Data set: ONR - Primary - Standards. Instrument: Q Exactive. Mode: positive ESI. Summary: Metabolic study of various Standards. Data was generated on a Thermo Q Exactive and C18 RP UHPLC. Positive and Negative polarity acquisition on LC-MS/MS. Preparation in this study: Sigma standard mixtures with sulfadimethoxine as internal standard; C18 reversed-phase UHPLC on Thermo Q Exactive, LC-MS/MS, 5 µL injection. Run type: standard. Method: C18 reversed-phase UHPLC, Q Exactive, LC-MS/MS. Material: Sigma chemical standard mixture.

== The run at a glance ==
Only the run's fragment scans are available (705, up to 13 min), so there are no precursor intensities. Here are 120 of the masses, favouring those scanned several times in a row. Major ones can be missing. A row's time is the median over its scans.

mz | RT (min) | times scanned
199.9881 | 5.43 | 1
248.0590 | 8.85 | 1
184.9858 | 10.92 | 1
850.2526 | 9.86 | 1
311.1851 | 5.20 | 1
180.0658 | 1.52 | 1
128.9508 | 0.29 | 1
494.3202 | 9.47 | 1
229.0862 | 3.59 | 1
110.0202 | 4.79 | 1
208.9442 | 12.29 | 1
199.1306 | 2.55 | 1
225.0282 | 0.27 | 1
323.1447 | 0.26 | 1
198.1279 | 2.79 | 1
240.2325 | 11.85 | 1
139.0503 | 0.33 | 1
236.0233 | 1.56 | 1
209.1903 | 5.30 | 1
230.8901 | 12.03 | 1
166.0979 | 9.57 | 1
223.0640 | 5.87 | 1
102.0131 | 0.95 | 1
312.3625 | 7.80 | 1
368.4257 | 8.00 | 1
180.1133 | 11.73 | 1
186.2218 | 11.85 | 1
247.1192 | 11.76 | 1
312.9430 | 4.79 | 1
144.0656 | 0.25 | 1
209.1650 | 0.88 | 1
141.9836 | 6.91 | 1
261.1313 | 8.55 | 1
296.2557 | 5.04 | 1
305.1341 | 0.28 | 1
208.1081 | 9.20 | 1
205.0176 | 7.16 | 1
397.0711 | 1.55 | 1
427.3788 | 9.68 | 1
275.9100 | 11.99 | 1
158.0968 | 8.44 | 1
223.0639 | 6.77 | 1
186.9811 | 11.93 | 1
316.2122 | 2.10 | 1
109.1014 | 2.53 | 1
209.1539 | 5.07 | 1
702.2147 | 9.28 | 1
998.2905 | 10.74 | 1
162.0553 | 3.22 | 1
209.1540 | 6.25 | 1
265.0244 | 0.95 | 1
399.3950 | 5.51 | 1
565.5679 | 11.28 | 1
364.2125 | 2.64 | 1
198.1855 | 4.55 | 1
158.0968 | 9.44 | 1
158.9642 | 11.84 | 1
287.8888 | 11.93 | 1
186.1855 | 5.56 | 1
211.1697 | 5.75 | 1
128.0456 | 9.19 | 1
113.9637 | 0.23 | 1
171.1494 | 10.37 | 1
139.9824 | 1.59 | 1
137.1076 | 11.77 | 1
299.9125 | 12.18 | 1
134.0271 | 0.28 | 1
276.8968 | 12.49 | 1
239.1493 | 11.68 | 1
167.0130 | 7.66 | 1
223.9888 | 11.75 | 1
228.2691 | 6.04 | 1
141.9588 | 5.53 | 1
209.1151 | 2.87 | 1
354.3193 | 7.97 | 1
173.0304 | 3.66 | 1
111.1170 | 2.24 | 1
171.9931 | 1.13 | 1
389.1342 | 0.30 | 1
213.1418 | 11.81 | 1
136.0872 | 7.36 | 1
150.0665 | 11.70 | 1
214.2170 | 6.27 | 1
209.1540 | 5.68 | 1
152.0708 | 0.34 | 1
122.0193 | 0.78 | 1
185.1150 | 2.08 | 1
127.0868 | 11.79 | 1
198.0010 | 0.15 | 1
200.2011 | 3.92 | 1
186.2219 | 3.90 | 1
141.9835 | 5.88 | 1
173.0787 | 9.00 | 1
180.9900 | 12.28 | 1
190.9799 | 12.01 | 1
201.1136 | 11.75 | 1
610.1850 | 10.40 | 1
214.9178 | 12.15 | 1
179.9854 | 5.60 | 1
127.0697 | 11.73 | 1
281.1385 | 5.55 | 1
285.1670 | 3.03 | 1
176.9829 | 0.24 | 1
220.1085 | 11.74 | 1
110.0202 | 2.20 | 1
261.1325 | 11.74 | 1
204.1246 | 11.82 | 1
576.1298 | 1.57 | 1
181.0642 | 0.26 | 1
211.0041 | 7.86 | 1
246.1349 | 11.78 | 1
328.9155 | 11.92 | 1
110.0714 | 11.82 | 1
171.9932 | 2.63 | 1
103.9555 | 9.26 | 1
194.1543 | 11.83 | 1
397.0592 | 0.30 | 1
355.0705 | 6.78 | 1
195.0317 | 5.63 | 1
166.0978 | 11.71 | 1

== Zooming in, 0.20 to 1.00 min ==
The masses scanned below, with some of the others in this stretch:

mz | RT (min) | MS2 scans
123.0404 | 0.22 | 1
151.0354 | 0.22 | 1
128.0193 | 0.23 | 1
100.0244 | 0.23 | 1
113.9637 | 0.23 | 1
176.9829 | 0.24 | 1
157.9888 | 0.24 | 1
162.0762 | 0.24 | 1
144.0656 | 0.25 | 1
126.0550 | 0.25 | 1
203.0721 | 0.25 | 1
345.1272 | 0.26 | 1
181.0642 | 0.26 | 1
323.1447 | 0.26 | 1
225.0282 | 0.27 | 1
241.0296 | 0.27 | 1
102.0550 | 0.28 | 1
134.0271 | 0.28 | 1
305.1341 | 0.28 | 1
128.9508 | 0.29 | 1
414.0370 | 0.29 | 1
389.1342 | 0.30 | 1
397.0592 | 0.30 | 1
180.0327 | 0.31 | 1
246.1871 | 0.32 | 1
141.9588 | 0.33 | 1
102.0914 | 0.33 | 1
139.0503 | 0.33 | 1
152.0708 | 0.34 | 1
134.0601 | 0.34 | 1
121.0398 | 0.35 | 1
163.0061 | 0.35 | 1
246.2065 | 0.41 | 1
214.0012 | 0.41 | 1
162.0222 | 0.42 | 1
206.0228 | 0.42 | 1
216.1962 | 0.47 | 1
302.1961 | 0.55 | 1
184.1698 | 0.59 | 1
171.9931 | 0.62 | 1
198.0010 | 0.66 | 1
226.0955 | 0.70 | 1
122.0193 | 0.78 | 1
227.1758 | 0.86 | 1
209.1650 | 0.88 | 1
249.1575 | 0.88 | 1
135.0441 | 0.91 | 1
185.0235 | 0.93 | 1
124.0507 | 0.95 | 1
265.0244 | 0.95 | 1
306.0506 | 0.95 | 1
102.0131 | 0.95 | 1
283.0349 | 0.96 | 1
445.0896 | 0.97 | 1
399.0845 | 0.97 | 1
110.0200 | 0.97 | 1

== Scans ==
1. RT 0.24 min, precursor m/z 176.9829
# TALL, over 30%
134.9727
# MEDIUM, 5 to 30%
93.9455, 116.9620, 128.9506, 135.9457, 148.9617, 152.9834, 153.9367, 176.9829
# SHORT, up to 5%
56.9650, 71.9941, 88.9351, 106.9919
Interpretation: Ion formula probably C3H6NaO5S+. (p = 0.70).
Peak formulas, by exact mass: 116.9620 CH2NaO3S+ (C2H4O2 lost); 134.9727 CH4NaO4S+ (C2H2O lost); 176.9829 C3H6NaO5S+ precursor

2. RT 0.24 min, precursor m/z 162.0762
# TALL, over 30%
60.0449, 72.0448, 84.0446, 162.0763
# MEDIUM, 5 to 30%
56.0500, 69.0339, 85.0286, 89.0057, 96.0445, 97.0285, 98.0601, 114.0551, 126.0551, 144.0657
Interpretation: Ion formula C6H12NO4+; adduct and structure open. (p = 1.00). Likely class: Organooxygen compounds.
Peak formulas, by exact mass: 56.0500 C3H6N+; 60.0449 C2H6NO+; 69.0339 C4H5O+ (C2H7NO3 lost); 72.0448 C3H6NO+ (C3H6O3 lost); 84.0446 C4H6NO+ (C2H6O3 lost); 85.0286 C4H5O2+ (C2H7NO2 lost); 96.0445 C5H6NO+; 97.0285 C5H5O2+; 98.0601 C5H8NO+ (CH2O2 + H2O lost); 114.0551 C5H8NO2+ (CH4O2 lost); 126.0551 C6H8NO2+ (2 H2O lost); 144.0657 C6H10NO3+ (H2O lost); 162.0763 C6H12NO4+ precursor

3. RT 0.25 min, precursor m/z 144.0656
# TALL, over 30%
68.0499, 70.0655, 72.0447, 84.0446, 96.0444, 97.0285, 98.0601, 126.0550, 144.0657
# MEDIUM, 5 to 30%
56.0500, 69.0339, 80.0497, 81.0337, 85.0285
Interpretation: Level 3: related to the [M+H-2H2O]+ ion of N-acetylglucosamine, CC(O)=NC1C(O)OC(CO)C(O)C1O, with -C2H2O (-42.0106 Da). That gives C6H10NO3+. Treat the relationship as a lead only.
Peak formulas, by exact mass: 56.0500 C3H6N+ (C3H4O3 lost); 68.0499 C4H6N+ (C2H4O3 lost); 69.0339 C4H5O+ (C2H5NO2 lost); 70.0655 C4H8N+ (C2H2O3 lost); 72.0447 C3H6NO+ (C3H4O2 lost); 80.0497 C5H6N+ (CH2O2 + H2O lost); 81.0337 C5H5O+ (CH5NO2 lost); 84.0446 C4H6NO+ (C2H4O2 lost); 96.0444 C5H6NO+ (CH4O2 lost); 97.0285 C5H5O2+ (CH5NO lost); 98.0601 C5H8NO+ (CH2O2 lost); 126.0550 C6H8NO2+ (H2O lost); 144.0657 C6H10NO3+ precursor

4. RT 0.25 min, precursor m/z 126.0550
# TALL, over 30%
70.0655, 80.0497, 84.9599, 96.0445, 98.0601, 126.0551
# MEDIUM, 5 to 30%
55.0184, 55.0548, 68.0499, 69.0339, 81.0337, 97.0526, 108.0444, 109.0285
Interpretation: Ion formula C6H8NO2+; adduct and structure open. Possibly formed in the source. (p = 0.99).
Peak formulas, by exact mass: 55.0184 C3H3O+ (C3H5NO lost); 55.0548 C4H7+ (C2HNO2 lost); 68.0499 C4H6N+ (C2H2O2 lost); 69.0339 C4H5O+ (C2H3NO lost); 70.0655 C4H8N+ (C2O2 lost); 80.0497 C5H6N+ (CH2O2 lost); 81.0337 C5H5O+ (CH3NO lost); 96.0445 C5H6NO+ (CH2O lost); 98.0601 C5H8NO+ (CO lost); 108.0444 C6H6NO+ (H2O lost); 109.0285 C6H5O2+ (NH3 lost); 126.0551 C6H8NO2+ precursor

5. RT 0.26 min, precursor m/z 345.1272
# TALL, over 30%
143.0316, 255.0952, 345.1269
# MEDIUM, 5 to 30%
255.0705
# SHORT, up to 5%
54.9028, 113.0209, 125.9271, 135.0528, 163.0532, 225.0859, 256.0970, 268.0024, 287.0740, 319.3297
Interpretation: Likely formula C12H22N2O8 ([M+Na]+, ion C12H22N2NaO8+). (p = 0.85).
Peak formulas, by exact mass: 113.0209 C3H6NaO3+; 143.0316 C4H8NaO4+; 255.0952 C9H16N2NaO5+ (C3H6O3 lost); 345.1269 C12H22N2NaO8+ precursor
Possible structures for C12H22N2O8 [M+Na]+ (probability): OCC(O)C(O)C(O)C1C=NC(C(O)C(O)C(O)CO)C=N1 13%; other 87%

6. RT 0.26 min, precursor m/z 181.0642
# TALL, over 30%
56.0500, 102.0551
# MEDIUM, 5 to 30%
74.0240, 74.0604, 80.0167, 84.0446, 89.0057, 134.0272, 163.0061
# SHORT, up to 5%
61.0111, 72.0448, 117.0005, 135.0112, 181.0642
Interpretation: Ion formula C5H13N2O3S+; adduct and structure open. (p = 0.98). Likely class: Carboxylic acids and derivatives.
Peak formulas, by exact mass: 56.0500 C3H6N+; 61.0111 C2H5S+; 74.0240 C2H4NO2+; 74.0604 C3H8NO+; 80.0167 CH6NOS+; 84.0446 C4H6NO+; 89.0057 C3H5OS+ (C2H8N2O2 lost); 102.0551 C4H8NO2+ (CH5NOS lost); 117.0005 C4H5O2S+; 134.0272 C4H8NO2S+ (CH5NO lost); 135.0112 C4H7O3S+ (CH6N2 lost); 181.0642 C5H13N2O3S+ precursor

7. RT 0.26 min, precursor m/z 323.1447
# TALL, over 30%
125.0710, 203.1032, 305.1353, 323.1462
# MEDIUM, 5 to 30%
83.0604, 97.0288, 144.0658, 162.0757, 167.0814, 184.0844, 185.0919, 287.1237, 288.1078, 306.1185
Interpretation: Comes out with scan 5, and together they fit one molecule, C12H22N2O8, as [M+Na]+ there and [M+H]+ here. That would make the ion C12H23N2O8+.
Peak formulas, by exact mass: 83.0604 C4H7N2+; 97.0288 C5H5O2+; 125.0710 C6H9N2O+; 144.0658 C6H10NO3+; 162.0757 C6H12NO4+; 167.0814 C8H11N2O2+; 185.0919 C8H13N2O3+; 203.1032 C8H15N2O4+; 287.1237 C12H19N2O6+ (2 H2O lost); 288.1078 C12H18NO7+ (H2O + NH3 lost); 305.1353 C12H21N2O7+ (H2O lost); 306.1185 C12H20NO8+ (NH3 lost); 323.1462 C12H23N2O8+ precursor

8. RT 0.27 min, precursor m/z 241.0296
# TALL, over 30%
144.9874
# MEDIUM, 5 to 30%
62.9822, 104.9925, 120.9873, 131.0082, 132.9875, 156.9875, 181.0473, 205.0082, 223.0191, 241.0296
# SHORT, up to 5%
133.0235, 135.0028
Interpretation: Precursor loses H2O to 223.0191, 2 H2O to 205.0082. Tentative formulas, best first: C7H14O5PS+ 0.33.

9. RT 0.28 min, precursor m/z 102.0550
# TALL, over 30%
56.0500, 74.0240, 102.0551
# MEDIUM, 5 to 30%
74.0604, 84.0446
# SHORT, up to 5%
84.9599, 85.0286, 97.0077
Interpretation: Ion formula C4H8NO2+; adduct and structure open. (p = 1.00). Likely class: Carboxylic acids and derivatives.
Peak formulas, by exact mass: 56.0500 C3H6N+ (CH2O2 lost); 74.0240 C2H4NO2+ (C2H4 lost); 74.0604 C3H8NO+ (CO lost); 84.0446 C4H6NO+ (H2O lost); 102.0551 C4H8NO2+ precursor

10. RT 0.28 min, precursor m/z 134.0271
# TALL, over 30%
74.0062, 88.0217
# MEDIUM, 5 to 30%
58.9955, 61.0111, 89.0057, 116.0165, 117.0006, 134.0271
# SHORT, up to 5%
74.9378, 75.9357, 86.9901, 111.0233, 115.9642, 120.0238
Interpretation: Ion formula C4H8NO2S+; adduct and structure open. Possibly formed in the source. (p = 0.99).
Peak formulas, by exact mass: 58.9955 C2H3S+ (C2H5NO2 lost); 61.0111 C2H5S+ (C2H3NO2 lost); 74.0062 C2H4NS+ (C2H4O2 lost); 88.0217 C3H6NS+ (CH2O2 lost); 89.0057 C3H5OS+ (CH3NO lost); 116.0165 C4H6NOS+ (H2O lost); 117.0006 C4H5O2S+ (NH3 lost); 134.0271 C4H8NO2S+ precursor

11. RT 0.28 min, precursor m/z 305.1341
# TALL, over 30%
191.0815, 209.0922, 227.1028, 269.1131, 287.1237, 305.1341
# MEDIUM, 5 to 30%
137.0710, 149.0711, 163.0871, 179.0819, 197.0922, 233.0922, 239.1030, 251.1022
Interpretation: Ion formula C12H21N2O7+; adduct and structure open. (p = 1.00).
Peak formulas, by exact mass: 137.0710 C7H9N2O+; 149.0711 C8H9N2O+; 163.0871 C9H11N2O+; 179.0819 C9H11N2O2+; 191.0815 C10H11N2O2+; 197.0922 C9H13N2O3+; 209.0922 C10H13N2O3+; 227.1028 C10H15N2O4+ (C2H6O3 lost); 233.0922 C12H13N2O3+; 239.1030 C11H15N2O4+; 251.1022 C12H15N2O4+ (3 H2O lost); 269.1131 C12H17N2O5+ (2 H2O lost); 287.1237 C12H19N2O6+ (H2O lost); 305.1341 C12H21N2O7+ precursor

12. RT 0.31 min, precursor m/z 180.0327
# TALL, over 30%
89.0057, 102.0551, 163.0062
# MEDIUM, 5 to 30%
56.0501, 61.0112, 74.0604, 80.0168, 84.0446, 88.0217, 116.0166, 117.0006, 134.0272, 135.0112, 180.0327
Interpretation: Neutral formula C5H9NO4S ([M+H]+); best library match S-carboxymethyl-l-cysteine, SMILES NC(CSCC(=O)O)C(=O)O.
Peak formulas, by exact mass: 61.0112 C2H5S+; 88.0217 C3H6NS+ (C2H4O4 lost); 89.0057 C3H5OS+ (C2H5NO3 lost); 116.0166 C4H6NOS+ (CH2O2 + H2O lost); 117.0006 C4H5O2S+ (CH5NO2 lost); 134.0272 C4H8NO2S+ (CH2O2 lost); 135.0112 C4H7O3S+ (CH3NO lost); 163.0062 C5H7O4S+ (NH3 lost); 180.0327 C5H10NO4S+ precursor

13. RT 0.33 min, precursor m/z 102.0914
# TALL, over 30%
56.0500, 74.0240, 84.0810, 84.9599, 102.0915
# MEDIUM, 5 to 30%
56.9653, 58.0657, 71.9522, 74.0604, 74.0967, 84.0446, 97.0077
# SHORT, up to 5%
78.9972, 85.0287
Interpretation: Ion formula C5H12NO+; adduct and structure open. Possibly formed in the source. (p = 0.99).
Peak formulas, by exact mass: 56.0500 C3H6N+ (C2H6O lost); 58.0657 C3H8N+ (C2H4O lost); 74.0604 C3H8NO+ (C2H4 lost); 74.0967 C4H12N+ (CO lost); 84.0810 C5H10N+ (H2O lost); 102.0915 C5H12NO+ precursor

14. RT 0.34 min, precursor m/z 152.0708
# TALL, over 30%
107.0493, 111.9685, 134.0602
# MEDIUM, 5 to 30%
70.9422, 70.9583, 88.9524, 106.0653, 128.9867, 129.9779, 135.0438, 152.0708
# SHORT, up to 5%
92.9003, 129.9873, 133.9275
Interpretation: Likely formula C8H9NO2 ([M+H]+, ion C8H10NO2+). (p = 0.90).
Peak formulas, by exact mass: 106.0653 C7H8N+ (CH2O2 lost); 107.0493 C7H7O+ (CH3NO lost); 134.0602 C8H8NO+ (H2O lost); 135.0438 C8H7O2+ (NH3 lost); 152.0708 C8H10NO2+ precursor

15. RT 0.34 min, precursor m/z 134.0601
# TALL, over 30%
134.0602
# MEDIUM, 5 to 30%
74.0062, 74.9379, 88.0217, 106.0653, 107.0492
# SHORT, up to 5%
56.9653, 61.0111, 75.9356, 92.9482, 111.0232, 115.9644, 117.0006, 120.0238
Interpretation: Ion formula probably C8H8NO+.

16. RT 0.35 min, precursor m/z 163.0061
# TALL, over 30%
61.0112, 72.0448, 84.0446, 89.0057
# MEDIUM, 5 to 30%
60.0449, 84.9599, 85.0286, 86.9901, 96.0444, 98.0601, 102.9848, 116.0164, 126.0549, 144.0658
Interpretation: Elutes with scan 12, and together they fit one molecule, C5H9NO4S, as [M+H]+ there and [M+H-NH3]+ here. The ion is then C5H7O4S+.

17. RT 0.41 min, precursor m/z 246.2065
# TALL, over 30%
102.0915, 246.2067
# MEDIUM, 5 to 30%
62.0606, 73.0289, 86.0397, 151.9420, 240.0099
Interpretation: Ion formula C13H28NO3+; adduct and structure open. (p = 0.97).
Peak formulas, by exact mass: 62.0606 C2H8NO+; 73.0289 C3H5O2+; 102.0915 C5H12NO+; 246.2067 C13H28NO3+ precursor

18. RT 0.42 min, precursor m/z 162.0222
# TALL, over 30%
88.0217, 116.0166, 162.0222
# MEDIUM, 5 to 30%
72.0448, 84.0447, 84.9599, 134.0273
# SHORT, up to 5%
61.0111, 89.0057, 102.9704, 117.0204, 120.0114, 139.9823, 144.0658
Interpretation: Ion formula C5H8NO3S+; adduct and structure open. (p = 1.00). Likely class: Carboxylic acids and derivatives.
Peak formulas, by exact mass: 72.0448 C3H6NO+ (C2H2O2S lost); 84.0447 C4H6NO+ (CH2O2S lost); 88.0217 C3H6NS+ (C2H2O3 lost); 116.0166 C4H6NOS+ (CH2O2 lost); 120.0114 C3H6NO2S+ (C2H2O lost); 134.0273 C4H8NO2S+ (CO lost); 162.0222 C5H8NO3S+ precursor

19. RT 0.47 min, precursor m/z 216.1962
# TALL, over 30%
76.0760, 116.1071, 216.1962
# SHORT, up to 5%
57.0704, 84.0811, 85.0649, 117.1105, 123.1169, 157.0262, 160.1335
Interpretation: Level 3: related to the [M+H]+ ion of 4-Hydroxy-1-(2-hydroxyethyl)-2,2,6,6-tetramethylpiperidine, CC1(C)CC(O)CC(C)(C)N1CCO, with +CH2 (+14.0157 Da). So [M+H]+ of C12H25NO2. Treat the relationship as a lead only.
Peak formulas, by exact mass: 57.0704 C4H9+; 76.0760 C3H10NO+; 84.0811 C5H10N+; 85.0649 C5H9O+; 116.1071 C6H14NO+; 123.1169 C9H15+; 216.1962 C12H26NO2+ precursor

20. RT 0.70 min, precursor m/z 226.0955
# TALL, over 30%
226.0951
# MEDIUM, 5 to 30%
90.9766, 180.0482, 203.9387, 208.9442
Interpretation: Ion formula C11H13N3NaO+; adduct and structure open. Another ion of the same compound would help confirm this.

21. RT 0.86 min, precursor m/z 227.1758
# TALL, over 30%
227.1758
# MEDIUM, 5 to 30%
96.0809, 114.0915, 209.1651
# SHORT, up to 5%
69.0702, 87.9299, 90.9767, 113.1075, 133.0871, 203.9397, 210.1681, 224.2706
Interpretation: Ion formula C12H23N2O2+; adduct and structure open. (p = 0.99).
Peak formulas, by exact mass: 69.0702 C5H9+; 96.0809 C6H10N+; 113.1075 C6H13N2+; 114.0915 C6H12NO+; 209.1651 C12H21N2O+ (H2O lost); 227.1758 C12H23N2O2+ precursor

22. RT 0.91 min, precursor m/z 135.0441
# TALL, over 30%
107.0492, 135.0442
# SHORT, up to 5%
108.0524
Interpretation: Likely formula C8H6O2 ([M+H]+, ion C8H7O2+). (p = 0.98).
Peak formulas, by exact mass: 107.0492 C7H7O+ (CO lost); 135.0442 C8H7O2+ precursor
Possible structures for C8H8O3 [M+H-H2O]+ (probability): 2',4'-dihydroxyacetophenone, CC(=O)c1ccc(O)cc1O 18%; other 82%

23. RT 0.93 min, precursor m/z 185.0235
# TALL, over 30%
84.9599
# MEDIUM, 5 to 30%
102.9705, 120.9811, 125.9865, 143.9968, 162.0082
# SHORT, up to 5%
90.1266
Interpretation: Likely calcium adduct ion: CaC5H9N2O3+. (p = 0.93)

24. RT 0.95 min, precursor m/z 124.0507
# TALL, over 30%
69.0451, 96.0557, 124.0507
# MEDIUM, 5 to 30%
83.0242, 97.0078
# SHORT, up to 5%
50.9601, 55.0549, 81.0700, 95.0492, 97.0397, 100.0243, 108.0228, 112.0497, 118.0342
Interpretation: Likely formula C5H5N3O ([M+H]+, ion C5H6N3O+). (p = 0.83).
Peak formulas, by exact mass: 69.0451 C3H5N2+ (C2HNO lost); 83.0242 C3H3N2O+ (C2H3N lost); 96.0557 C4H6N3+ (CO lost); 124.0507 C5H6N3O+ precursor

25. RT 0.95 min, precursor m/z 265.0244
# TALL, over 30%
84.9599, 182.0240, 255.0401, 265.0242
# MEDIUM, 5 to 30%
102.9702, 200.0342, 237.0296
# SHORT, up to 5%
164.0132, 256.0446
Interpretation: Likely calcium adduct ion: CaC8H9N4O4+. (p = 0.63)

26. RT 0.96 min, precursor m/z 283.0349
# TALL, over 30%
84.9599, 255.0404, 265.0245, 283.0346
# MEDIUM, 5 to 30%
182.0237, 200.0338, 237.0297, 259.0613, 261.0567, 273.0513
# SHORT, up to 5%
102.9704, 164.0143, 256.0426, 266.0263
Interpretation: Precursor loses H2O to 265.0245, CO to 255.0404, CH2O2 to 237.0297.

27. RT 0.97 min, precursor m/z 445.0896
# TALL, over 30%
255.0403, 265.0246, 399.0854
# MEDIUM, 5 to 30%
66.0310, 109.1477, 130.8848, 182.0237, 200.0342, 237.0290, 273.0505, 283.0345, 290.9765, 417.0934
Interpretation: No annotation.

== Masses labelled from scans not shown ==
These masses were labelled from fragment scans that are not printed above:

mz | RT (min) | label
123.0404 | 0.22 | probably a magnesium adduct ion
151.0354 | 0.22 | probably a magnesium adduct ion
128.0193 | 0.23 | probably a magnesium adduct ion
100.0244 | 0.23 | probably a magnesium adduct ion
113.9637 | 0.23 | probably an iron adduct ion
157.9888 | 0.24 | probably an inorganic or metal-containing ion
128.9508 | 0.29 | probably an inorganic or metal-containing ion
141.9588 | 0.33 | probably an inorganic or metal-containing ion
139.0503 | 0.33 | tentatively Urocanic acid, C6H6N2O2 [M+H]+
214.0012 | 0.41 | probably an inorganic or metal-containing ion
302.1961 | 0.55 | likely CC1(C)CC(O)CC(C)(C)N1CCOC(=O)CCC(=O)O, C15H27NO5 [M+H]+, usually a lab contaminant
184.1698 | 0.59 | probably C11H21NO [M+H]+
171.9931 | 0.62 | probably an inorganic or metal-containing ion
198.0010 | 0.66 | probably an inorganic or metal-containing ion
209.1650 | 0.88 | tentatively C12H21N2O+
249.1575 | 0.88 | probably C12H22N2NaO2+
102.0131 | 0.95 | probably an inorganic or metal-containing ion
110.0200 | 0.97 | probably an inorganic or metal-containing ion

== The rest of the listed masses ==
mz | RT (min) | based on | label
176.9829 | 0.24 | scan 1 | tentatively C3H6NaO5S+
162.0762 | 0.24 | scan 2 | C6H12NO4+
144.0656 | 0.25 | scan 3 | C6H10NO3+
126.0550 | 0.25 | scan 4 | C6H8NO2+
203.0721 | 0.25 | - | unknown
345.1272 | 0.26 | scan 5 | probably C12H22N2O8 [M+Na]+
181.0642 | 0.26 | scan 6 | C5H13N2O3S+
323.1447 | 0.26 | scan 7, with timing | probably [M+H]+ of the molecule that gives 345.1272 (C12H22N2O8)
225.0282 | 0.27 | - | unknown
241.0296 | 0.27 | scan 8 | unknown
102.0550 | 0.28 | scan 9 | C4H8NO2+
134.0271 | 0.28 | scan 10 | C4H8NO2S+
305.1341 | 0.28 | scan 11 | C12H21N2O7+
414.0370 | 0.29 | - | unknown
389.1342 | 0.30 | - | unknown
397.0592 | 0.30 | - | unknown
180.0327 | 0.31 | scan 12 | putatively S-carboxymethyl-l-cysteine, C5H9NO4S [M+H]+
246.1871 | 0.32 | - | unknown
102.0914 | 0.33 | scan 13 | C5H12NO+
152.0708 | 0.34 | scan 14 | probably C8H9NO2 [M+H]+
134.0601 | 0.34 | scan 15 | tentatively C8H8NO+
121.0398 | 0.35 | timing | probably [M+H-H2O]+ of the molecule that gives 139.0503 (tentatively Urocanic acid)
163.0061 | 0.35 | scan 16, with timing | probably [M+H-NH3]+ of the molecule that gives 180.0327 (putatively S-carboxymethyl-l-cysteine)
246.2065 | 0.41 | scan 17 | C13H28NO3+
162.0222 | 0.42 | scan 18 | C5H8NO3S+
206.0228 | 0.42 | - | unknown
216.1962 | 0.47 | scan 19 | probably C12H25NO2 [M+H]+
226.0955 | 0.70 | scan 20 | probably C11H13N3NaO+
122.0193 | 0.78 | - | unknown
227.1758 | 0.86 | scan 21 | C12H23N2O2+
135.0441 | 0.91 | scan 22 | probably C8H6O2 [M+H]+
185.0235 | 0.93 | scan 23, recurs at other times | probably a calcium adduct ion (perhaps background, or a peak's tail)
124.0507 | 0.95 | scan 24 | probably C5H5N3O [M+H]+
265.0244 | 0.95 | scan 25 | probably a calcium adduct ion
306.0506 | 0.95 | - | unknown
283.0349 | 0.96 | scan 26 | unknown
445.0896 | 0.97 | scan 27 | unknown
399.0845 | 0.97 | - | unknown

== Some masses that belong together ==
- At 0.26 min, 2 masses probably come from one molecule, C12H22N2O8: 345.1272 [M+Na]+ and 323.1447 [M+H]+.
- At 0.31 min, 2 masses probably come from one molecule, putatively S-carboxymethyl-l-cysteine (C5H9NO4S): 180.0327 [M+H]+ and 163.0061 [M+H-NH3]+.
- At 0.33 min, 2 masses probably come from one molecule, tentatively Urocanic acid (C6H6N2O2): 139.0503 [M+H]+ and 121.0398 [M+H-H2O]+.